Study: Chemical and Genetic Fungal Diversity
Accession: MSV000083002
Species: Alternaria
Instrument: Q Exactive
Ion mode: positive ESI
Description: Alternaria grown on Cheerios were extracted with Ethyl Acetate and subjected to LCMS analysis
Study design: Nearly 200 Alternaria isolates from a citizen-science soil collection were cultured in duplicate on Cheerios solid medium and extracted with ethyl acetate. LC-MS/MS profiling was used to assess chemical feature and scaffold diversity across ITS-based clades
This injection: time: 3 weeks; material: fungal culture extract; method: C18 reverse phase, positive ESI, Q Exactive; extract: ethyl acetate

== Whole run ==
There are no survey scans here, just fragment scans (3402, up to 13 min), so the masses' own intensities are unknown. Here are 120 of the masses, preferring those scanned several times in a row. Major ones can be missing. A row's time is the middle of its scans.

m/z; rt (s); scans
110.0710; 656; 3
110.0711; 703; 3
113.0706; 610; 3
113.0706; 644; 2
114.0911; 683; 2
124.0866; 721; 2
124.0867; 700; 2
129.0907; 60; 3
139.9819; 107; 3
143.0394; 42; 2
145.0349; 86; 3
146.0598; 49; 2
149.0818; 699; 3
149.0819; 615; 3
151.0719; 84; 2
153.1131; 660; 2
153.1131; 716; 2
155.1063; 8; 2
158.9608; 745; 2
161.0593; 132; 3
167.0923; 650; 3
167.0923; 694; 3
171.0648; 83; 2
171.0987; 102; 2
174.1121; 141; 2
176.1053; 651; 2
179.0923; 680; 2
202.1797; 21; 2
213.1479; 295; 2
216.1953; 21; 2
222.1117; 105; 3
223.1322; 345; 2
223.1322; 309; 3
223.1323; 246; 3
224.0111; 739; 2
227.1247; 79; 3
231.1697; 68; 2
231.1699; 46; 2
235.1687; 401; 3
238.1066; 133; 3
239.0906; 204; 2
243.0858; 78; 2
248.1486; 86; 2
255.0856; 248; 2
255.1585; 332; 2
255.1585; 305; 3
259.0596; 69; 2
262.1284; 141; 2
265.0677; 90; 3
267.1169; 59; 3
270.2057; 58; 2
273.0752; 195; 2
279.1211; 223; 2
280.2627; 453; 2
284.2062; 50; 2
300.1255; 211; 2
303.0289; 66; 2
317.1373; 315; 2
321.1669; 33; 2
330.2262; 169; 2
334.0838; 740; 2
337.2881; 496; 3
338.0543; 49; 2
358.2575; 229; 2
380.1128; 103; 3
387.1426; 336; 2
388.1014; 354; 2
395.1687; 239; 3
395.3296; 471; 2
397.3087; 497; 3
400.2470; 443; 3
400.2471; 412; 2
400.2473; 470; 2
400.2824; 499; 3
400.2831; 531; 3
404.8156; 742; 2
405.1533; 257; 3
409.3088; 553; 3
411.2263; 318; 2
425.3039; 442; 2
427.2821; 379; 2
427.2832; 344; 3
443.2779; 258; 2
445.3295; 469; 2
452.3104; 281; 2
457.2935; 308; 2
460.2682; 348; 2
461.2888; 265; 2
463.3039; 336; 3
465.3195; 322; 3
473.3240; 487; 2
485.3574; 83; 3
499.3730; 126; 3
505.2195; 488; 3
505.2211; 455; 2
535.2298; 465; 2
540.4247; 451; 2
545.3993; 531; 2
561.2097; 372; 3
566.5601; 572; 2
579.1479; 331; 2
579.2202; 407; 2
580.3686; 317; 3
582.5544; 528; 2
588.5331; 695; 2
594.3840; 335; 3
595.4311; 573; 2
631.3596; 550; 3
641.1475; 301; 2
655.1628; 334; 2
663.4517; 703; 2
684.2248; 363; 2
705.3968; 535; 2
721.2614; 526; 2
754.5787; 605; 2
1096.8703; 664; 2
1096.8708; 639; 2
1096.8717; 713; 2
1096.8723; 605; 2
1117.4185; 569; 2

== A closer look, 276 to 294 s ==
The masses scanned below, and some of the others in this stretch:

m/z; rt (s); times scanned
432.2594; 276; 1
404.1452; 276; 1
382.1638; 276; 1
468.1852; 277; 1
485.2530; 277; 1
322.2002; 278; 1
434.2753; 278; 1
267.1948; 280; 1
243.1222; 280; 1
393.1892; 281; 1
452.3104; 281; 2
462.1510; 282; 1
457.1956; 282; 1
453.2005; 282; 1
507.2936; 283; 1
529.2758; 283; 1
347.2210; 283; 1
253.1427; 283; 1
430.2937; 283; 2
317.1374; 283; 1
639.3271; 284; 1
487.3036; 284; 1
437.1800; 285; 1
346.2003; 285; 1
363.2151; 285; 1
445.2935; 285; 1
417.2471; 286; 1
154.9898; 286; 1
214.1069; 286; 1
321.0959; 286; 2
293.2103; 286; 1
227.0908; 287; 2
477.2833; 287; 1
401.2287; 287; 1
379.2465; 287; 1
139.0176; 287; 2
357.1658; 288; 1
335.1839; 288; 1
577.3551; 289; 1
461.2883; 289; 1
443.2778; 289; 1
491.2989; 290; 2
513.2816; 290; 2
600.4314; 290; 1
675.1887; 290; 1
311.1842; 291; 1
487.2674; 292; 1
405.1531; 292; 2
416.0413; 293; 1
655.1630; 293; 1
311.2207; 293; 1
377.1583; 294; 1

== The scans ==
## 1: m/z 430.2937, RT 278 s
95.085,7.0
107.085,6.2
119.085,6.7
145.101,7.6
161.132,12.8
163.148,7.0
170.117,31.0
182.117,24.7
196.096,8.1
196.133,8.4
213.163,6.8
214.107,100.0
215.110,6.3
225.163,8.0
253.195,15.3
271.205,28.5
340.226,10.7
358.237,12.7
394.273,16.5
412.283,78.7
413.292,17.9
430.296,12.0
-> [M+H]+ of C26H39NO4; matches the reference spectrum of C1(C)(C2C=CC3CC(C)CC(C)C3C2C(=O)c2c(O)c(C(C)CC)n(C)c2O)OC1C. Stereochemistry is not determined.
Fragment ions: 95.085 C7H11+; 107.085 C8H11+; 119.085 C9H11+; 145.101 C11H13+; 161.132 C12H17+; 163.148 C12H19+; 170.117 C9H16NO2+ from *c1c(O)c(C(C)CC)n(C)c1O; 182.117 C10H16NO2+; 196.096 C10H14NO3+ from *C(=O)c1c(O)c(C(C)CC)n(C)c1O; 196.133 C11H18NO2+; 213.163 C16H21+; 214.107 C10H16NO4+; 225.163 C17H21+; 340.226 C22H30NO2+ loss of C4H10O2; 358.237 C22H32NO3+ from *C1C=CC2CC(C)CC(C)C2C1C(=O)c1c(O)c(C(C)CC)n(C)c1O; 394.273 C26H36NO2+ loss of 2 H2O; 412.283 C26H38NO3+ loss of H2O; 430.296 C26H40NO4+ (precursor)

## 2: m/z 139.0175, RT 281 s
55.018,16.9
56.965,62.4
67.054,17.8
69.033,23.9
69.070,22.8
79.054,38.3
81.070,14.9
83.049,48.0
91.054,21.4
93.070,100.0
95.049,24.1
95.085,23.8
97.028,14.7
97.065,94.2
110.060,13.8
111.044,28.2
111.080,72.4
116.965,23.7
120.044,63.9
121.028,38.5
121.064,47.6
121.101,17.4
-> Likely calcium adduct ion: CaC4H7N2O+. This scan alone may not settle the call.

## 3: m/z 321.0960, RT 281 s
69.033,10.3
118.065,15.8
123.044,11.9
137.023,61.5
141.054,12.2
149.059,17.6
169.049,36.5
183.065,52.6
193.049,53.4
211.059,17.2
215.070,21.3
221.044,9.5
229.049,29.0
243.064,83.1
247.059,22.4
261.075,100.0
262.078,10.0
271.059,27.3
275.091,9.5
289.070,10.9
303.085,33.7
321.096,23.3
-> Likely formula C16H16O7 ([M+H]+, ion C16H17O7+).
Fragment ions: 69.033 C4H5O+; 123.044 C7H7O2+ loss of C9H10O5; 137.023 C7H5O3+ loss of C9H12O4; 141.054 C7H9O3+ loss of C9H8O4; 149.059 C9H9O2+ loss of C7H8O5; 169.049 C8H9O4+ loss of C8H8O3; 183.065 C9H11O4+ loss of C7H6O3; 193.049 C10H9O4+ loss of C6H8O3; 211.059 C10H11O5+ loss of C6H6O2; 215.070 C13H11O3+ loss of C3H6O4; 221.044 C11H9O5+ loss of C5H8O2; 229.049 C13H9O4+ loss of C3H8O3; 243.064 C14H11O4+ loss of C2H6O3; 247.059 C13H11O5+ loss of C3H6O2; 261.075 C14H13O5+ loss of C2H4O2; 271.059 C15H11O5+; 275.091 C15H15O5+ loss of CH2O2; 289.070 C15H13O6+ loss of CH4O; 303.085 C16H15O6+ loss of H2O; 321.096 C16H17O7+ (precursor)
Possible structures for C16H16O7 [M+H]+ (probability): Blennolide B, COC(=O)C12Oc3cccc(O)c3C(O)=C1C(=O)CC(C)C2O (0.09); 11-Deoxyblennolide D, COC(=O)C1(C2OC(=O)CC2C)CC(=O)c2c(O)cccc2O1 (0.04); none of these (0.87)

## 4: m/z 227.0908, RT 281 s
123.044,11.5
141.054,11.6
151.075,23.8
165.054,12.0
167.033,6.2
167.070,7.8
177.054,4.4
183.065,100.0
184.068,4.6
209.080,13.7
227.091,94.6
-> Likely formula C11H14O5 ([M+H]+, ion C11H15O5+).
Fragment ions: 123.044 C7H7O2+ loss of C4H8O3; 141.054 C7H9O3+ loss of C4H6O2; 151.075 C9H11O2+ loss of C2H4O3; 165.054 C9H9O3+ loss of C2H6O2; 167.033 C8H7O4+ loss of C3H8O; 167.070 C9H11O3+ loss of C2H4O2; 177.054 C10H9O3+; 183.065 C9H11O4+ loss of C2H4O; 209.080 C11H13O4+ loss of H2O; 227.091 C11H15O5+ (precursor)
Possible structures for C11H14O5 [M+H]+ (probability): pyrenocine B, COc1cc(=O)oc(C)c1C(=O)CC(C)O (0.21); Isochlamydosporol, COc1cc(=O)oc2c1C(O)OC(C)C2C (0.09); none of these (0.70)

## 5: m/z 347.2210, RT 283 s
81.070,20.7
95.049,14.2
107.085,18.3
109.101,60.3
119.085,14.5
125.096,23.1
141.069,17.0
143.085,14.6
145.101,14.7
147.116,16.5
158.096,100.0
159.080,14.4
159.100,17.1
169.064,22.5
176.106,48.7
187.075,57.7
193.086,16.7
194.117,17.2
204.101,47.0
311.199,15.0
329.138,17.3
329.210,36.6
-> Composition C21H31O4+; not identified further.
Fragment ions: 81.070 C6H9+; 95.049 C6H7O+; 107.085 C8H11+; 109.101 C8H13+; 119.085 C9H11+; 125.096 C8H13O+; 141.069 C11H9+; 143.085 C11H11+; 145.101 C11H13+; 147.116 C11H15+; 159.080 C11H11O+ loss of C10H20O3; 169.064 C12H9O+; 187.075 C12H11O2+ loss of C9H20O2; 193.086 C11H13O3+ loss of C10H18O; 311.199 C21H27O2+ loss of 2 H2O; 329.210 C21H29O3+ loss of H2O
Possible structures for C21H32O5 [M+H-H2O]+ (probability): Tetrahydrocortisone, CC12CCC(O)CC1CCC1C2C(=O)CC2(C)C1CCC2(O)C(=O)CO (0.22); none of these (0.78)

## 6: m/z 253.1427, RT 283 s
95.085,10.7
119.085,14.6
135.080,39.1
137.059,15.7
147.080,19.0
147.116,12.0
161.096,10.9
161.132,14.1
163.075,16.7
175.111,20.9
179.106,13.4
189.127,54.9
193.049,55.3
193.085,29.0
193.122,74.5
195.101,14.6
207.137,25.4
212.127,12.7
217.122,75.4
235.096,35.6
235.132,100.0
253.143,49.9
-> Likely formula C14H20O4 ([M+H]+, ion C14H21O4+).
Fragment ions: 95.085 C7H11+ loss of C7H10O4; 119.085 C9H11+ loss of C5H10O4; 135.080 C9H11O+ loss of C5H10O3; 137.059 C8H9O2+ loss of C6H12O2; 147.080 C10H11O+ loss of C4H10O3; 147.116 C11H15+ loss of C3H6O4; 161.096 C11H13O+ loss of C3H8O3; 161.132 C12H17+ loss of C2H4O4; 163.075 C10H11O2+ loss of C4H10O2; 175.111 C12H15O+ loss of C2H6O3; 179.106 C11H15O2+ loss of C3H6O2; 189.127 C13H17O+ loss of CH2O2 + H2O; 193.085 C11H13O3+ loss of C3H8O; 193.122 C12H17O2+ loss of C2H4O2; 195.101 C11H15O3+ loss of C3H6O; 207.137 C13H19O2+ loss of CH2O2; 217.122 C14H17O2+ loss of 2 H2O; 235.132 C14H19O3+ loss of H2O; 253.143 C14H21O4+ (precursor)

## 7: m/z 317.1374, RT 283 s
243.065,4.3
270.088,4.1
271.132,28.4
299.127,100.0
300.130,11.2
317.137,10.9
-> Composition C18H21O5+; not identified further.
Fragment ions: 243.065 C14H11O4+ loss of C4H10O; 271.132 C17H19O3+ loss of CH2O2; 299.127 C18H19O4+ loss of H2O; 317.137 C18H21O5+ (precursor)

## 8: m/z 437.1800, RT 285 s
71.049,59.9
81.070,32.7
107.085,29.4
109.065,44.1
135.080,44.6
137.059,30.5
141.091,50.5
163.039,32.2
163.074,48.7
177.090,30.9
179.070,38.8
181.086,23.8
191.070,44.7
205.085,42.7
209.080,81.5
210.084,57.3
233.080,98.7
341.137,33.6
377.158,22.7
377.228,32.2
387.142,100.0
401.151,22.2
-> Low-mass fragments fit 141.091 C8H13O2+, 135.080 C9H11O+, 109.065 C7H9O+, 107.085 C8H11+, 81.070 C6H9+, 71.049 C4H7O+. No formula scored well. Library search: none.

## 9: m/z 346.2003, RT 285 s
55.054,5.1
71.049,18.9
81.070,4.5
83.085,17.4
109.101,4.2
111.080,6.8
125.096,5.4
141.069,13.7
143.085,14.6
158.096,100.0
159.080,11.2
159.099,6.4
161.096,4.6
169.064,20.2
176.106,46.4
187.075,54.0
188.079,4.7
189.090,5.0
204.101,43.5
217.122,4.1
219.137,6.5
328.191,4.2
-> Composition C20H28NO4+; not identified further.
Fragment ions: 55.054 C4H7+; 71.049 C4H7O+; 81.070 C6H9+; 83.085 C6H11+; 109.101 C8H13+; 111.080 C7H11O+; 125.096 C8H13O+; 141.069 C11H9+; 143.085 C11H11+; 158.096 C11H12N+ loss of C9H16O4; 159.080 C11H11O+ loss of C9H17NO3; 161.096 C11H13O+ loss of C9H15NO3; 169.064 C12H9O+ loss of C8H19NO3; 176.106 C11H14NO+ loss of C9H14O3; 187.075 C12H11O2+ loss of C8H17NO2; 189.090 C12H13O2+ loss of C8H15NO2; 204.101 C12H14NO2+ loss of C8H14O2; 217.122 C14H17O2+ loss of C6H11NO2; 219.137 C14H19O2+ loss of C6H9NO2; 328.191 C20H26NO3+ loss of H2O

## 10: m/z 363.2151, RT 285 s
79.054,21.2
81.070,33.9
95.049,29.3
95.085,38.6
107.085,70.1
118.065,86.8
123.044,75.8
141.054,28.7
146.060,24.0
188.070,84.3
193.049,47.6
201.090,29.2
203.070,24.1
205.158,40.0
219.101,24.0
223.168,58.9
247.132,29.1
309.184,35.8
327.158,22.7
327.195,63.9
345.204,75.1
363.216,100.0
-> Likely formula C21H30O5 ([M+H]+, ion C21H31O5+).
Fragment ions: 79.054 C6H7+; 81.070 C6H9+; 95.049 C6H7O+; 95.085 C7H11+; 107.085 C8H11+; 123.044 C7H7O2+; 141.054 C7H9O3+; 193.049 C10H9O4+ loss of C11H22O; 201.090 C13H13O2+ loss of C8H18O3; 203.070 C12H11O3+ loss of C9H20O2; 205.158 C14H21O+ loss of C7H10O4; 219.101 C13H15O3+ loss of C8H16O2; 223.168 C14H23O2+ loss of C7H8O3; 247.132 C15H19O3+ loss of C6H12O2; 309.184 C21H25O2+ loss of 3 H2O; 327.195 C21H27O3+ loss of 2 H2O; 345.204 C21H29O4+ loss of H2O; 363.216 C21H31O5+ (precursor)
Possible structures for C21H30O5 [M+H]+ (probability): Tricycloalternarene K, CC(CCCC(C)C1=CCC2(C)OC3=C(CC12)C(=O)CCC3O)C(=O)O (0.08); CC(CCCC(C)C1=CCC2(C)OC3=C(CC12)C(=O)C(O)CC3)C(=O)O (0.04); CC(C=O)=CCCC(C)C1=CCC(C)(O)C1CC1=C(O)CCC(O)C1=O (0.03); none of these (0.85)

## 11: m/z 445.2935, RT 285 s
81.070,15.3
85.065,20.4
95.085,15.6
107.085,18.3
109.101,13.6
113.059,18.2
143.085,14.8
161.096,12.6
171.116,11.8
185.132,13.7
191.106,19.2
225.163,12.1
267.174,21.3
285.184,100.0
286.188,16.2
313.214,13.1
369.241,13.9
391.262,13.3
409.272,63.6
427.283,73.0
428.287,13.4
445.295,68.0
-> Composition C27H41O5+; not identified further. Likely class: Steroids and steroid derivatives.
Fragment ions: 81.070 C6H9+; 85.065 C5H9O+; 95.085 C7H11+; 107.085 C8H11+; 109.101 C8H13+; 113.059 C6H9O2+; 143.085 C11H11+; 161.096 C11H13O+; 171.116 C13H15+; 185.132 C14H17+; 191.106 C12H15O2+; 225.163 C17H21+; 267.174 C19H23O+ loss of C8H18O4; 285.184 C19H25O2+ loss of C8H16O3; 313.214 C21H29O2+ loss of C6H12O3; 369.241 C24H33O3+ loss of C3H8O2; 391.262 C27H35O2+ loss of 3 H2O; 409.272 C27H37O3+ loss of 2 H2O; 427.283 C27H39O4+ loss of H2O; 445.295 C27H41O5+ (precursor)

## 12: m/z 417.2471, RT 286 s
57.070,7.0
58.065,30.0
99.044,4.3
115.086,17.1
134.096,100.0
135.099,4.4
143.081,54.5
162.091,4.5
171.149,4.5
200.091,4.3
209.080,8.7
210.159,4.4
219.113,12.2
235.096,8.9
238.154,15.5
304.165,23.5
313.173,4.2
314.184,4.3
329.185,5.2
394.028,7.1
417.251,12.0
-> Likely formula C22H32N4O4 ([M+H]+, ion C22H33N4O4+).
Fragment ions: 57.070 C4H9+; 58.065 C3H8N+; 99.044 C5H7O2+; 115.086 C5H11N2O+; 134.096 C9H12N+; 143.081 C6H11N2O2+; 162.091 C10H12NO+; 171.149 C9H19N2O+; 200.091 C9H14NO4+; 209.080 C11H13O4+; 210.159 C11H20N3O+; 219.113 C12H15N2O2+ loss of C10H18N2O2; 235.096 C13H15O4+ loss of C9H18N4; 238.154 C12H20N3O2+ loss of C10H13NO2; 304.165 C16H22N3O3+ loss of C6H11NO; 329.185 C19H25N2O3+ loss of C3H8N2O; 417.251 C22H33N4O4+ (precursor)
Possible structures for C22H32N4O4 [M+H]+ (probability): CC(C)CC1N=C(O)C(C)N(C)C(=O)CN=C(O)C(Cc2ccccc2)N(C)C1=O (0.14); CC(C)CC1NC(=O)C(Cc2ccccc2)N(C)C(=O)CNC(=O)C(C)N(C)C1=O (in silico) (0.03); none of these (0.83)

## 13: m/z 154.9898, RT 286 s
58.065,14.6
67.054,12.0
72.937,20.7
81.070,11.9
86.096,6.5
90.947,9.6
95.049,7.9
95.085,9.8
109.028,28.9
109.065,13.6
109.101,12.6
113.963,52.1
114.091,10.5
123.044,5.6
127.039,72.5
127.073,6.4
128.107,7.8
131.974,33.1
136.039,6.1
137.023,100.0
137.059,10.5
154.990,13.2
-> Likely iron adduct ion: FeC4H7N2O+.

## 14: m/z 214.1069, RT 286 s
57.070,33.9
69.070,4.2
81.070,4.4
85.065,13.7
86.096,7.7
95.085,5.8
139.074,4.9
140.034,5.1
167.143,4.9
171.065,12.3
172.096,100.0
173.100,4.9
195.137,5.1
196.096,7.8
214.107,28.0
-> Composition C10H16NO4+; not identified further.
Fragment ions: 57.070 C4H9+ loss of C6H7NO4; 69.070 C5H9+ loss of C5H7NO4; 81.070 C6H9+ loss of C4H7NO4; 85.065 C5H9O+ loss of C5H7NO3; 86.096 C5H12N+ loss of C5H4O4; 95.085 C7H11+ loss of C3H5NO4; 139.074 C8H11O2+ loss of C2H5NO2; 140.034 C6H6NO3+ loss of C4H10O; 171.065 C8H11O4+ loss of C2H5N; 172.096 C8H14NO3+ loss of C2H2O; 196.096 C10H14NO3+ loss of H2O; 214.107 C10H16NO4+ (precursor)

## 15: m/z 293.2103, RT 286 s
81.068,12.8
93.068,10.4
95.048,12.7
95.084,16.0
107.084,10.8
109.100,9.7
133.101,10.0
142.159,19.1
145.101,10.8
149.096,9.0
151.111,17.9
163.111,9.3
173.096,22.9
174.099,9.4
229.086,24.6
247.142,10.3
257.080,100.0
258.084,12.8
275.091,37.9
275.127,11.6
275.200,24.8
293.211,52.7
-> Composition C18H29O3+; not identified further. This scan alone may not settle the call. Some main peaks are unassigned, so the spectrum may be mixed.

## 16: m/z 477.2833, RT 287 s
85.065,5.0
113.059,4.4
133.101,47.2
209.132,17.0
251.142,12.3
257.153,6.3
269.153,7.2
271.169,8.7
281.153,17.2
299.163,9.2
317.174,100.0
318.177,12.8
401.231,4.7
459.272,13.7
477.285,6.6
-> Likely formula C27H40O7 ([M+H]+, ion C27H41O7+).
Fragment ions: 85.065 C5H9O+; 113.059 C6H9O2+; 133.101 C10H13+; 209.132 C16H17+; 251.142 C18H19O+; 257.153 C17H21O2+; 269.153 C18H21O2+; 271.169 C18H23O2+; 299.163 C19H23O3+ loss of C8H18O4; 317.174 C19H25O4+ loss of C8H16O3; 401.231 C24H33O5+ loss of C3H8O2; 459.272 C27H39O6+ loss of H2O; 477.285 C27H41O7+ (precursor)

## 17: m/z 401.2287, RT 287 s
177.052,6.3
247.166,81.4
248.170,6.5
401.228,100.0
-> Likely formula C22H34O5 ([M+Na]+, ion C22H34NaO5+).
Fragment ions: 177.052 C8H10NaO3+; 247.166 C14H24NaO2+ loss of C8H10O3; 401.228 C22H34NaO5+ (precursor)
Possible structures for C22H34O5 [M+Na]+ (probability): Tricycloalternarene 7b, COC1CCC2=C(CC3C(C(C)CCC(O)C(C)(C)O)=CCC3(C)O2)C1=O (0.09); Tricycloalternarene 7a, COC1CCC(=O)C2=C1OC1(C)CC=C(C(C)CCC(O)C(C)(C)O)C1C2 (0.07); none of these (0.84)

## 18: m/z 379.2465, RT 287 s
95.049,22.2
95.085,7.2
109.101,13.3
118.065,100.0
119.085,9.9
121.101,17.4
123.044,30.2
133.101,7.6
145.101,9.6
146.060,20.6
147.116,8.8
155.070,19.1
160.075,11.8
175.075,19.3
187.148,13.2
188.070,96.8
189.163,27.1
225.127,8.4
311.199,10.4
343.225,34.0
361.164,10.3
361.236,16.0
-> Comes out with scan 17, and the two masses fit one molecule, C22H34O5, as [M+Na]+ there and [M+H]+ here. That would make the ion C22H35O5+.

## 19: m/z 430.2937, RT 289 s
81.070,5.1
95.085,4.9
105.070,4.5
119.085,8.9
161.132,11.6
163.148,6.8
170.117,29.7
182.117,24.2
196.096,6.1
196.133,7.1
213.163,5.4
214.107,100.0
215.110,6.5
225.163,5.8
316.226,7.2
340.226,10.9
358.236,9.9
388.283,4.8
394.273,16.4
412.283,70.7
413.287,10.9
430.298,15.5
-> C26H39NO4, [M+H]+, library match (level 2). SMILES CCC(C)c1c(O)c(C(=O)C2C3C(C)CC(C)CC3C=CC2C2(C)OC2C)c(O)n1C Isomers are not excluded.
Fragment ions: 81.070 C6H9+; 95.085 C7H11+; 105.070 C8H9+; 119.085 C9H11+; 161.132 C12H17+; 163.148 C12H19+; 170.117 C9H16NO2+ from *c1c(O)c(C(C)CC)n(C)c1O; 182.117 C10H16NO2+; 196.096 C10H14NO3+ from *C(=O)c1c(O)c(C(C)CC)n(C)c1O; 196.133 C11H18NO2+; 213.163 C16H21+; 214.107 C10H16NO4+; 225.163 C17H21+; 316.226 C20H30NO2+ loss of C6H10O2; 340.226 C22H30NO2+ loss of C4H10O2; 358.236 C22H32NO3+ from *C1C=CC2CC(C)CC(C)C2C1C(=O)c1c(O)c(C(C)CC)n(C)c1O; 388.283 C24H38NO3+ loss of C2H2O; 394.273 C26H36NO2+ loss of 2 H2O; 412.283 C26H38NO3+ loss of H2O; 430.298 C26H40NO4+ (precursor)

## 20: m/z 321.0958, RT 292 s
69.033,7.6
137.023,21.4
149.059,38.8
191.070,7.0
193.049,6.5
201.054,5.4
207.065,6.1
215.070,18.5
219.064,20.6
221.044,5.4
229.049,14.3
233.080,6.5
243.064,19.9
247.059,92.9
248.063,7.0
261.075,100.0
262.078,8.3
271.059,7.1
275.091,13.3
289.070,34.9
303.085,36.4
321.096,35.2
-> Composition C16H17O7+; not identified further. Likely class: Benzopyrans.
Fragment ions: 69.033 C4H5O+; 137.023 C7H5O3+ loss of C9H12O4; 149.059 C9H9O2+ loss of C7H8O5; 191.070 C11H11O3+ loss of C5H6O4; 193.049 C10H9O4+ loss of C6H8O3; 201.054 C12H9O3+ loss of C4H8O4; 207.065 C11H11O4+ loss of C5H6O3; 215.070 C13H11O3+ loss of C3H6O4; 219.064 C12H11O4+ loss of C4H6O3; 221.044 C11H9O5+ loss of C5H8O2; 229.049 C13H9O4+ loss of C3H8O3; 233.080 C13H13O4+ loss of C3H4O3; 243.064 C14H11O4+ loss of C2H6O3; 247.059 C13H11O5+ loss of C3H6O2; 261.075 C14H13O5+ loss of C2H4O2; 271.059 C15H11O5+; 275.091 C15H15O5+ loss of CH2O2; 289.070 C15H13O6+ loss of CH4O; 303.085 C16H15O6+ loss of H2O; 321.096 C16H17O7+ (precursor)

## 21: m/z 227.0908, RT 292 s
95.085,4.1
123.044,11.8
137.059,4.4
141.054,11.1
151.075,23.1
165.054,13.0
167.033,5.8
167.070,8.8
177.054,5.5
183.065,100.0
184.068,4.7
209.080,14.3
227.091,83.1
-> Likely formula C11H14O5 ([M+H]+, ion C11H15O5+).
Fragment ions: 95.085 C7H11+ loss of C4H4O5; 123.044 C7H7O2+ loss of C4H8O3; 137.059 C8H9O2+ loss of C3H6O3; 141.054 C7H9O3+ loss of C4H6O2; 151.075 C9H11O2+ loss of C2H4O3; 165.054 C9H9O3+ loss of C2H6O2; 167.033 C8H7O4+ loss of C3H8O; 167.070 C9H11O3+ loss of C2H4O2; 177.054 C10H9O3+; 183.065 C9H11O4+ loss of C2H4O; 209.080 C11H13O4+ loss of H2O; 227.091 C11H15O5+ (precursor)
Possible structures for C11H14O5 [M+H]+ (probability): pyrenocine B, COc1cc(=O)oc(C)c1C(=O)CC(C)O (0.21); Isochlamydosporol, COc1cc(=O)oc2c1C(O)OC(C)C2C (0.09); none of these (0.70)

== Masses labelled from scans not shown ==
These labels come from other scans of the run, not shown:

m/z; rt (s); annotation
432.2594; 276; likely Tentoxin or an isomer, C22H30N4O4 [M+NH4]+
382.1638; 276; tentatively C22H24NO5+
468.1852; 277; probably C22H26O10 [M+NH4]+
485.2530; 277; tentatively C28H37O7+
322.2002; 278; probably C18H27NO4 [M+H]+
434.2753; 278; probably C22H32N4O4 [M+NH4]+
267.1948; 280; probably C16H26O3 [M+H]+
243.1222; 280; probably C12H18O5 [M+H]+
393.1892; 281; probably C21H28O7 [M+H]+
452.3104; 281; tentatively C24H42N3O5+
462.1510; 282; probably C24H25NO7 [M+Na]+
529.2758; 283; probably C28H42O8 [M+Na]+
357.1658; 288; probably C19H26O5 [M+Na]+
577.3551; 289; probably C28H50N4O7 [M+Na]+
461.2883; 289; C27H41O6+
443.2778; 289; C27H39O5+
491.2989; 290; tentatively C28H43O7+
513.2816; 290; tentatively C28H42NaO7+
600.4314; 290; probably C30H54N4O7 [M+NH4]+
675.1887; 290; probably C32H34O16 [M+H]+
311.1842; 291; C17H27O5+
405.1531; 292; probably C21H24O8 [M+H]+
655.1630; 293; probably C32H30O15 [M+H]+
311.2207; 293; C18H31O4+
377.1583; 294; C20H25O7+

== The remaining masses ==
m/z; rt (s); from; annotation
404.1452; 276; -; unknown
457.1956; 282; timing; probably [M+NH4]+ of the molecule that gives 462.1510 (C24H25NO7)
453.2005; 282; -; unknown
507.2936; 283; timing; probably [M+H]+ of the molecule that gives 529.2758 (C28H42O8)
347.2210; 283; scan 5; C21H31O4+
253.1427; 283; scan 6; probably C14H20O4 [M+H]+
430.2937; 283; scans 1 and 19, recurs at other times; putatively CCC(C)c1c(O)c(C(=O)C2C3C(C)CC(C)CC3C=CC2C2(C)OC2C)c(O)n1C, C26H39NO4 [M+H]+ (perhaps background, or a peak's tail)
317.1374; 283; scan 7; C18H21O5+
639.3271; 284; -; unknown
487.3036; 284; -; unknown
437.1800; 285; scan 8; unknown
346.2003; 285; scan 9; C20H28NO4+
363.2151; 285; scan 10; probably C21H30O5 [M+H]+
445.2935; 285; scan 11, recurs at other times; C27H41O5+ (perhaps background, or a peak's tail)
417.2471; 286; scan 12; probably C22H32N4O4 [M+H]+
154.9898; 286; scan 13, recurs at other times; probably an iron adduct ion (perhaps background, or a peak's tail)
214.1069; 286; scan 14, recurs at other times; C10H16NO4+ (perhaps background, or a peak's tail)
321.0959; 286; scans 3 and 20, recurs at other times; probably C16H16O7 [M+H]+ (perhaps background, or a peak's tail)
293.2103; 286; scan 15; probably C18H29O3+ (the spectrum may be mixed)
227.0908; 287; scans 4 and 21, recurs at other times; probably C11H14O5 [M+H]+ (perhaps background, or a peak's tail)
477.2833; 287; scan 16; probably C27H40O7 [M+H]+
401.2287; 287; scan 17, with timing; probably [M+Na]+ of the molecule that gives 379.2465 (C22H34O5)
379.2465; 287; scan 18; probably C22H34O5 [M+H]+ (the spectrum may be mixed)
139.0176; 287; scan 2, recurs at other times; probably a calcium adduct ion (perhaps background, or a peak's tail)
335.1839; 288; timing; probably [M+H]+ of the molecule that gives 357.1658 (C19H26O5)
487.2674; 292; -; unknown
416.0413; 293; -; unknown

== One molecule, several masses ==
- At 282 s, 2 masses probably come from one molecule, C24H25NO7: 462.1510 [M+Na]+ and 457.1956 [M+NH4]+.
- At 283 s, 2 masses probably come from one molecule, C28H42O8: 529.2758 [M+Na]+ and 507.2936 [M+H]+.
- At 287 s, 2 masses probably come from one molecule, C22H34O5: 379.2465 [M+H]+ and 401.2287 [M+Na]+.
- At 288 s, 2 masses probably come from one molecule, C19H26O5: 357.1658 [M+Na]+ and 335.1839 [M+H]+.